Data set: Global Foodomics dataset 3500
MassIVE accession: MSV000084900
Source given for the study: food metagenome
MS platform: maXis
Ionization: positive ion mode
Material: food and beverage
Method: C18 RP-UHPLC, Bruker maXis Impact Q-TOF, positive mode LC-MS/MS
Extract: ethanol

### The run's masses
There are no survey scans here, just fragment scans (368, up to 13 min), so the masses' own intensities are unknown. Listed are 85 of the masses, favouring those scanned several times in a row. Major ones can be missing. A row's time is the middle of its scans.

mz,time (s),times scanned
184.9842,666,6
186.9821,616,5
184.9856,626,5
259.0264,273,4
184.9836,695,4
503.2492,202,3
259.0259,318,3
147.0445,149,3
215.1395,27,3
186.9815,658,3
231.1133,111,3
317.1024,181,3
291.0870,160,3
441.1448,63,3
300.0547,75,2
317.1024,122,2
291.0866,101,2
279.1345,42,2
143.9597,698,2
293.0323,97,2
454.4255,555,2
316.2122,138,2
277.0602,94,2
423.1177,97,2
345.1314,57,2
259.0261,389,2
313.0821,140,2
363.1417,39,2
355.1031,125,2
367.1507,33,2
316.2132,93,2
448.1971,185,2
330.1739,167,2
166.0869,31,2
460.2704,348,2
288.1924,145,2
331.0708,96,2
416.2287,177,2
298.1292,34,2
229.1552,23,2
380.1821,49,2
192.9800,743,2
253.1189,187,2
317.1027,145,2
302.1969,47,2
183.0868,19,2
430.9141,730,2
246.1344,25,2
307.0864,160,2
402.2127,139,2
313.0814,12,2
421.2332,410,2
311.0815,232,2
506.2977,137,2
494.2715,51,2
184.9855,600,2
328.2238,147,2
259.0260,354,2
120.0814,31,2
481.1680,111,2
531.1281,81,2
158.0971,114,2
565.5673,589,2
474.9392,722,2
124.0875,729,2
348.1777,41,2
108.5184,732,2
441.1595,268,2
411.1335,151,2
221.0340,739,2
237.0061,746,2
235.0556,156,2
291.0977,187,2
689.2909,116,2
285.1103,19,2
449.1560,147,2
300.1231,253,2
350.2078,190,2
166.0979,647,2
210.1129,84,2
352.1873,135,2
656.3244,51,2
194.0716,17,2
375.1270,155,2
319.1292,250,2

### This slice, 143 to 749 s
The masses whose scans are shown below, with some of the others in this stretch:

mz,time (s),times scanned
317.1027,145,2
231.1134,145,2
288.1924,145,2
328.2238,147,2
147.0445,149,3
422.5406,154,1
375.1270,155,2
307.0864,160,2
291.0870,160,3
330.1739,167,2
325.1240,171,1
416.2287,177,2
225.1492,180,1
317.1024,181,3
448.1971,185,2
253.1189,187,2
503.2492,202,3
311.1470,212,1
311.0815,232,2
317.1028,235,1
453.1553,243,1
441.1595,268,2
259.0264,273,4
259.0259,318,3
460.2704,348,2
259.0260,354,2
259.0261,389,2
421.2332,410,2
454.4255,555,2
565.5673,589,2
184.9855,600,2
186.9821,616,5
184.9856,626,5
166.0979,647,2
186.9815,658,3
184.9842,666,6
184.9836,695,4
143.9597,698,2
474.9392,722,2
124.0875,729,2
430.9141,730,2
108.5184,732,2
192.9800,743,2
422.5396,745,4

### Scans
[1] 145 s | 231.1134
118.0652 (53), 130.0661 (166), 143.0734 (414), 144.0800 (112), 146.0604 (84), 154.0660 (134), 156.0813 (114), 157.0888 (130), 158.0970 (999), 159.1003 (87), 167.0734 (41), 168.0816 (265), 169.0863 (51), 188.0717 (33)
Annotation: [M+H]+, C13H14N2O2, CC1NC(C(=O)O)Cc2c1[nH]c1ccccc21, Tetrahydroharman-3-carboxylic acid [level 2].
Peak formulas, by exact mass: m/z 118.0652 C8H8N+; m/z 130.0661 C9H8N+ indolylmethyl (quinolinium); m/z 143.0734 C10H9N+•; m/z 146.0604 C9H8NO+ loss of C4H7NO; m/z 154.0660 C11H8N+ loss of C2H7NO2; m/z 156.0813 C11H10N+ loss of C2H5NO2; m/z 157.0888 C11H11N+•; m/z 158.0970 C11H12N+ loss of C2H3NO2; m/z 168.0816 C12H10N+ loss of CH5NO2; m/z 188.0717 C11H10NO2+ loss of C2H5N

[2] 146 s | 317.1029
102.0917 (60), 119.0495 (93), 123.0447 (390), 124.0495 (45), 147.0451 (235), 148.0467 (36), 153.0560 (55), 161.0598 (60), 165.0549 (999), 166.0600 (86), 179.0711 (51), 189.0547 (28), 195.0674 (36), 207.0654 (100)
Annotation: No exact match. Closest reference: 3`,4,4`,5,7-Pentahydroxyflavan, Oc1cc(O)c2c(c1)OC(c1ccc(O)c(O)c1)CC2O ([M+H]+ 291.0863), shifted by +26.0157 (+C2H2). Formula C17H16O6, [M+H]+. Most simply C2H2 more (two carbons and a double bond), position undetermined. The formula is firmer than the structure.
Peak formulas, by exact mass: m/z 119.0495 C8H7O+; m/z 123.0447 C7H7O2+; m/z 147.0451 C9H7O2+; m/z 153.0560 C8H9O3+; m/z 161.0598 C10H9O2+; m/z 165.0549 C9H9O3+; m/z 179.0711 C10H11O3+; m/z 189.0547 C11H9O3+; m/z 207.0654 C11H11O4+

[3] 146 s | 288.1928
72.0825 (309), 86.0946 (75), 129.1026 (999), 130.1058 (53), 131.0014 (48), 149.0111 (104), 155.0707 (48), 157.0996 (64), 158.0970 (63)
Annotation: Ion C13H26N3O4+, likely [M+H]+ of C13H25N3O4; structure open. Confidence 0.97.
Candidates for C13H25N3O4 [M+H]+, with the chance of each: Gly-Val-Leu, CC(C)CC(NC(=O)C(NC(=O)CN)C(C)C)C(=O)O, p=32%; Gly-Val-Ile, CCC(C)C(NC(=O)C(NC(=O)CN)C(C)C)C(=O)O, p=7%; none of these, p=61%
Peak formulas, by exact mass: m/z 129.1026 C6H13N2O+; m/z 155.0707 C8H11O3+; m/z 158.0970 C11H12N+

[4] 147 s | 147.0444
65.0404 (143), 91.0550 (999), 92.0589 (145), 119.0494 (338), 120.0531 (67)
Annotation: The ion is C9H7O2+. Confidence 1.00.
Peak formulas, by exact mass: m/z 91.0550 C7H7+ loss of C2O2; m/z 119.0494 C8H7O+ loss of CO

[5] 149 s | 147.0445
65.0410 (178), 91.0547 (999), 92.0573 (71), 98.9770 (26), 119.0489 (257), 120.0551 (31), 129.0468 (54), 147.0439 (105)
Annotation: The ion is C9H7O2+. Confidence 1.00.
Peak formulas, by exact mass: m/z 91.0547 C7H7+ loss of C2O2; m/z 119.0489 C8H7O+ loss of CO; m/z 147.0439 C9H7O2+ (precursor)

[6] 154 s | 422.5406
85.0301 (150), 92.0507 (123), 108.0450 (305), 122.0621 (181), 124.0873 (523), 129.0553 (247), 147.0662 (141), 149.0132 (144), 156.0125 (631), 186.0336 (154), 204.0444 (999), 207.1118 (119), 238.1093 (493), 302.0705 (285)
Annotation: Low-mass fragments fit 129.0553 C6H9O3+, 108.0450 C6H6NO+, 92.0507 C6H6N+. No confident formula. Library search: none.

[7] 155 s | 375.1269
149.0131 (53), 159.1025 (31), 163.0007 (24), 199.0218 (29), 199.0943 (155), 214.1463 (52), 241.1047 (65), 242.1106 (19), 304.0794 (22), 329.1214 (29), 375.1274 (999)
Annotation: Ion C14H24NaO10+, likely [M+Na]+ of C14H24O10; structure open. Confidence 0.93.
Peak formulas, by exact mass: m/z 159.1025 C8H15O3+; m/z 199.0218 C6H8NaO6+; m/z 199.0943 C8H16NaO4+; m/z 241.1047 C10H18NaO5+; m/z 329.1214 C13H22NaO8+ loss of CH2O2; m/z 375.1274 C14H24NaO10+ (precursor)

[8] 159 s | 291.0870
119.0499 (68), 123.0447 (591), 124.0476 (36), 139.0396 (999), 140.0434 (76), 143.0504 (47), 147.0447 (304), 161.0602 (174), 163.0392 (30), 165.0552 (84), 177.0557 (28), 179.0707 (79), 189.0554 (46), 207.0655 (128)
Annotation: C15H14O6, seen as [M+H]+. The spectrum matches epicatechin, Oc1cc(O)c2c(c1)OC(c1ccc(O)c(O)c1)C(O)C2 (MSI level 2). Could also be 3`,4,4`,5,7-Pentahydroxyflavan (Oc1cc(O)c2c(c1)OC(c1ccc(O)c(O)c1)CC2O).
Peak formulas, by exact mass: m/z 119.0499 C8H7O+; m/z 123.0447 C7H7O2+; m/z 139.0396 C7H7O3+; m/z 143.0504 C10H7O+; m/z 147.0447 C9H7O2+; m/z 161.0602 C10H9O2+; m/z 163.0392 C9H7O3+; m/z 165.0552 C9H9O3+; m/z 177.0557 C10H9O3+; m/z 179.0707 C10H11O3+; m/z 189.0554 C11H9O3+; m/z 207.0655 C11H11O4+ loss of C4H4O2

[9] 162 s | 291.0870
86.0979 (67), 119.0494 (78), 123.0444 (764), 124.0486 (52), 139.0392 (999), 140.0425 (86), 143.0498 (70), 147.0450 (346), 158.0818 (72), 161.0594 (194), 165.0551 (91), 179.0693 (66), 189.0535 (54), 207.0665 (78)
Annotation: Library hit: epicatechin; C15H14O6; [M+H]+; c1c(O)cc(O)c2c1OC(c1ccc(O)c(O)c1)C(O)C2. The spectrum does not separate it from 3`,4,4`,5,7-Pentahydroxyflavan (Oc1cc(O)c2c(c1)OC(c1ccc(O)c(O)c1)CC2O).
Peak formulas, by exact mass: m/z 119.0494 C8H7O+; m/z 123.0444 C7H7O2+; m/z 139.0392 C7H7O3+; m/z 143.0498 C10H7O+; m/z 147.0450 C9H7O2+; m/z 161.0594 C10H9O2+; m/z 165.0551 C9H9O3+; m/z 207.0665 C11H11O4+ loss of C4H4O2

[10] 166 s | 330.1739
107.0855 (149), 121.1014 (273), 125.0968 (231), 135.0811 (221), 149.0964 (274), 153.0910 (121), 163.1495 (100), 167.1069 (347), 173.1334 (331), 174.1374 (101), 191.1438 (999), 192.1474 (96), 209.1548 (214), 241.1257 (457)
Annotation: The ion is C16H28NO4S+. Confidence 1.00.
Peak formulas, by exact mass: m/z 107.0855 C8H11+; m/z 121.1014 C9H13+; m/z 125.0968 C8H13O+; m/z 135.0811 C9H11O+; m/z 149.0964 C10H13O+; m/z 153.0910 C9H13O2+; m/z 163.1495 C12H19+; m/z 167.1069 C10H15O2+; m/z 173.1334 C13H17+; m/z 191.1438 C13H19O+; m/z 209.1548 C13H21O2+; m/z 241.1257 C13H21O2S+ loss of C3H7NO2

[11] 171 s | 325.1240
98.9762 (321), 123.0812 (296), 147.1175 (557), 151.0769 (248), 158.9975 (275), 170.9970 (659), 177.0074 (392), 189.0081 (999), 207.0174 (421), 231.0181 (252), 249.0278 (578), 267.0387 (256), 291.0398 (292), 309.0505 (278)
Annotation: Reads as metal adduct ion. Confidence 0.55.

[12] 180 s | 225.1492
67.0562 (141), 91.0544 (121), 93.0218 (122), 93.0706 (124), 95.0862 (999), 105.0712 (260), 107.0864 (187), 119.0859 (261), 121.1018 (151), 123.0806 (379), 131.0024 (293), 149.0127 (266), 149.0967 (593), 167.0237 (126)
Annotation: Ion C13H21O3+, likely [M+H]+ of C13H20O3; structure open. Confidence 0.86.
Peak formulas, by exact mass: m/z 91.0544 C7H7+; m/z 93.0706 C7H9+; m/z 95.0862 C7H11+; m/z 105.0712 C8H9+; m/z 107.0864 C8H11+; m/z 119.0859 C9H11+; m/z 121.1018 C9H13+; m/z 123.0806 C8H11O+; m/z 149.0967 C10H13O+ loss of C3H8O2

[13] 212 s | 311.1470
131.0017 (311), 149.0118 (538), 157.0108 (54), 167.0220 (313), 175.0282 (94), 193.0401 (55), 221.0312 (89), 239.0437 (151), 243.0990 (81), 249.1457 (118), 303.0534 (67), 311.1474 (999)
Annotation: The ion is C14H24NaO6+. Another ion of the same compound would help confirm this. Some main peaks are unassigned, so the spectrum may be mixed.

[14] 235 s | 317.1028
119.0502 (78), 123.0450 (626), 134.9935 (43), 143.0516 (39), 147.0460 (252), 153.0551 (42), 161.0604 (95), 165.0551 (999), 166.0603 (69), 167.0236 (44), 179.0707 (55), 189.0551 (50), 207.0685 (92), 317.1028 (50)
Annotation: Ion C17H17O6+, likely [M+H]+ of C17H16O6; structure open. Confidence 0.86.
Peak formulas, by exact mass: m/z 119.0502 C8H7O+; m/z 123.0450 C7H7O2+; m/z 134.9935 C3H3O6+; m/z 153.0551 C8H9O3+; m/z 161.0604 C10H9O2+; m/z 165.0551 C9H9O3+; m/z 179.0707 C10H11O3+; m/z 189.0551 C11H9O3+; m/z 317.1028 C17H17O6+ (precursor)

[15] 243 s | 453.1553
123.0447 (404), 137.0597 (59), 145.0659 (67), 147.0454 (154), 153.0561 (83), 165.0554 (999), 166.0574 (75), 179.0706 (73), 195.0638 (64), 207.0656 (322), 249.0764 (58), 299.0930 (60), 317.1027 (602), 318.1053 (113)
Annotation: Low-mass fragments fit 153.0561 C8H9O3+, 123.0447 C7H7O2+. No confident formula. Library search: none.

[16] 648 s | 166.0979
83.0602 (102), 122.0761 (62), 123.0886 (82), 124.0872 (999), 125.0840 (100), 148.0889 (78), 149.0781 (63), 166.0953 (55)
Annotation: Ion C8H12N3O+, likely [M+H]+ of C8H11N3O; structure open. Confidence 0.88.
Candidates for C8H11N3O [M+H]+, with the chance of each: N-(2,5-dimethylpyrimidin-4-yl)acetamide, CC(=O)Nc1nc(C)ncc1C (in silico), p=9%; CC(=O)Nc1cnc(C)nc1C (in silico), p=4%; CC(=O)Nc1nc(C)cnc1C (in silico), p=4%; none of these, p=83%
Peak formulas, by exact mass: m/z 83.0602 C4H7N2+ loss of C4H5NO; m/z 124.0872 C6H10N3+ loss of C2H2O

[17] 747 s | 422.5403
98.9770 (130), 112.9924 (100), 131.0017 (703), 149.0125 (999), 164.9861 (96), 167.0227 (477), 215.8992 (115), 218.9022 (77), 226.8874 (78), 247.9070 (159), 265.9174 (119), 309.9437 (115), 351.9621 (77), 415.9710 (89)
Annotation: Reads as inorganic or metal-containing ion. Confidence 0.65.

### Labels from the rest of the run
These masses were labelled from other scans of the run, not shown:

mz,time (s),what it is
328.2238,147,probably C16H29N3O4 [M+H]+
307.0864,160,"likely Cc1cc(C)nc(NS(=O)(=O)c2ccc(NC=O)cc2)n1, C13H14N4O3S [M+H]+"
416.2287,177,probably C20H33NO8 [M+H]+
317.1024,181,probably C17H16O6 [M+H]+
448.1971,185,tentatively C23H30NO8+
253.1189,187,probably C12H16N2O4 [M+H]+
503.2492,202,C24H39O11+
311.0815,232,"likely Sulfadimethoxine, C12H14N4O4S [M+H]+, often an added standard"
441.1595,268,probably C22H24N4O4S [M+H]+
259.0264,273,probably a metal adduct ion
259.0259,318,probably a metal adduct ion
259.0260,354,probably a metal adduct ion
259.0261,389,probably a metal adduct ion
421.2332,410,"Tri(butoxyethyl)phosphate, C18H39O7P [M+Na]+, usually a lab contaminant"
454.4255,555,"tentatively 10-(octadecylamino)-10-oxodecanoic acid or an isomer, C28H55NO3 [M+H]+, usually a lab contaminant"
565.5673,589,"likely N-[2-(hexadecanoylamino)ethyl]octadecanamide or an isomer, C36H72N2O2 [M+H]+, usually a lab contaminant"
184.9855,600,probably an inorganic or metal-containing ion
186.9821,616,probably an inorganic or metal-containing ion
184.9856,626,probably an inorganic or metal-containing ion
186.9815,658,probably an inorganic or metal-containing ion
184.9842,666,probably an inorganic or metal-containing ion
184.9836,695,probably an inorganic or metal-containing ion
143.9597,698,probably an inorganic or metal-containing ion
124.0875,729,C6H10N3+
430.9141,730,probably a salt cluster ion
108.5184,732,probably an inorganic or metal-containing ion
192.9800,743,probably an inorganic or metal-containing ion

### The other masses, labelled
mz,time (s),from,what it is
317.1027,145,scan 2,probably C17H16O6 [M+H]+
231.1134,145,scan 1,"putatively Tetrahydroharman-3-carboxylic acid, C13H14N2O2 [M+H]+"
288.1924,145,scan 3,probably C13H25N3O4 [M+H]+
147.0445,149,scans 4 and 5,C9H7O2+
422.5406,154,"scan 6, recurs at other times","unlabelled (perhaps background, or a peak's tail)"
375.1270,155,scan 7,probably C14H24O10 [M+Na]+
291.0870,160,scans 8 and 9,"putatively epicatechin or an isomer, C15H14O6 [M+H]+"
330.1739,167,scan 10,C16H28NO4S+
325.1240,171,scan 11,probably a metal adduct ion
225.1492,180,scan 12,probably C13H20O3 [M+H]+
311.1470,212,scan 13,probably C14H24NaO6+ (the spectrum may be mixed)
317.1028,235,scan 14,probably C17H16O6 [M+H]+
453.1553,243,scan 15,unlabelled
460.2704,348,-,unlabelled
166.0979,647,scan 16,probably C8H11N3O [M+H]+
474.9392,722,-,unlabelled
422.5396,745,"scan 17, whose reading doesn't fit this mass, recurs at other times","unlabelled (perhaps background, or a peak's tail)"